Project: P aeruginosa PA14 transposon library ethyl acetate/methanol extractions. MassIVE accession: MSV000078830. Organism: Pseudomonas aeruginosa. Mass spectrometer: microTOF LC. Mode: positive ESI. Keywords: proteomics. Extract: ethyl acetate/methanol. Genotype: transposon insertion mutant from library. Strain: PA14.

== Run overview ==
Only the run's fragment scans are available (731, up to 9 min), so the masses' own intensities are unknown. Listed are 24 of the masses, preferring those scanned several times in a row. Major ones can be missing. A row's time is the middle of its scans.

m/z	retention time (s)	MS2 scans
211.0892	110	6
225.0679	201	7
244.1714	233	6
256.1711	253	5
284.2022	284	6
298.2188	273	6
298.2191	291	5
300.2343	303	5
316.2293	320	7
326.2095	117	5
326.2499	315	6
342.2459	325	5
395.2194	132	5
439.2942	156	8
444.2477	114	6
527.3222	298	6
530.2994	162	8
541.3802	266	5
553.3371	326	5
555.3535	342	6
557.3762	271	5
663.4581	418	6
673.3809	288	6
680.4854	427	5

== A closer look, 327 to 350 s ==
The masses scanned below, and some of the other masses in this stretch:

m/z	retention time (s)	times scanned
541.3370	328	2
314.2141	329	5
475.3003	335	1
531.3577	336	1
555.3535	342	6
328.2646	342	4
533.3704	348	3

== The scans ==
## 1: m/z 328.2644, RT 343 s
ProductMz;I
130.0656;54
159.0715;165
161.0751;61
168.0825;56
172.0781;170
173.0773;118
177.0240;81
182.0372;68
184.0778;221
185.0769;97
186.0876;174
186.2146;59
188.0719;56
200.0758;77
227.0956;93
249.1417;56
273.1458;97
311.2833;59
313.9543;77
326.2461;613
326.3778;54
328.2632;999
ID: Best ion formula, uncertain: C22H34NO+. This scan alone may not settle the call.

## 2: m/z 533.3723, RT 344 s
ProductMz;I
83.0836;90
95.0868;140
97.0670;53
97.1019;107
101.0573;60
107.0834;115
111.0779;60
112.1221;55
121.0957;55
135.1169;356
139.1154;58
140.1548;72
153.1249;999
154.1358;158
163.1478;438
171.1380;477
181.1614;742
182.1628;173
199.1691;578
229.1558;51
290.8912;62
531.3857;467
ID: Best ion formula, uncertain: C28H53O9+. This scan alone may not settle the call. Much of the strong signal is not assigned to this ion.

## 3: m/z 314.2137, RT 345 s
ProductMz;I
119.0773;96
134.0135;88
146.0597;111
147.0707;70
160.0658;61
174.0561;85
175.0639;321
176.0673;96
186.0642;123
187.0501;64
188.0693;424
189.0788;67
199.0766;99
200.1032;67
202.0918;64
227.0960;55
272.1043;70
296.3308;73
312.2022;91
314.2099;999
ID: Best ion formula, uncertain: C20H28NO2+. This scan alone may not settle the call.
Candidates for C20H27NO2 [M+H]+, with the chance of each: 1-hydroxy-2-[(Z)-undec-4-enyl]quinolin-4-one, CCCCCCC=CCCCc1cc(=O)c2ccccc2n1O, p=0.20; 2-((Z)-undec-4'-enyl)-4-hydroxyquinoline N-oxide, CCCCCCC=CCCCc1cc(O)c2ccccc2[n+]1[O-], p=0.03; not listed, p=0.77
Annotated peaks: 314.2099 C20H28NO2+ precursor; 199.0766 C13H11O2+; 188.0693 C11H10NO2+; 174.0561 C10H8NO2+; 146.0597 C9H8NO+

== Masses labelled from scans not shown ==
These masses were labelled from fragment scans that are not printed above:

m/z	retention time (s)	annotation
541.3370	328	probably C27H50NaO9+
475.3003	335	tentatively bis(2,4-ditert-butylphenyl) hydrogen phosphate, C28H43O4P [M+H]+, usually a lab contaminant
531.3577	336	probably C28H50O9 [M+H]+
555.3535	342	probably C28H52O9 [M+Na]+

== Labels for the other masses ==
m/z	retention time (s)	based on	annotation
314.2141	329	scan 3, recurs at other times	tentatively C20H28NO2+ (perhaps background, or a peak's tail)
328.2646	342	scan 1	tentatively C22H34NO+
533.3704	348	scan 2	tentatively C28H53O9+ (the spectrum may be mixed)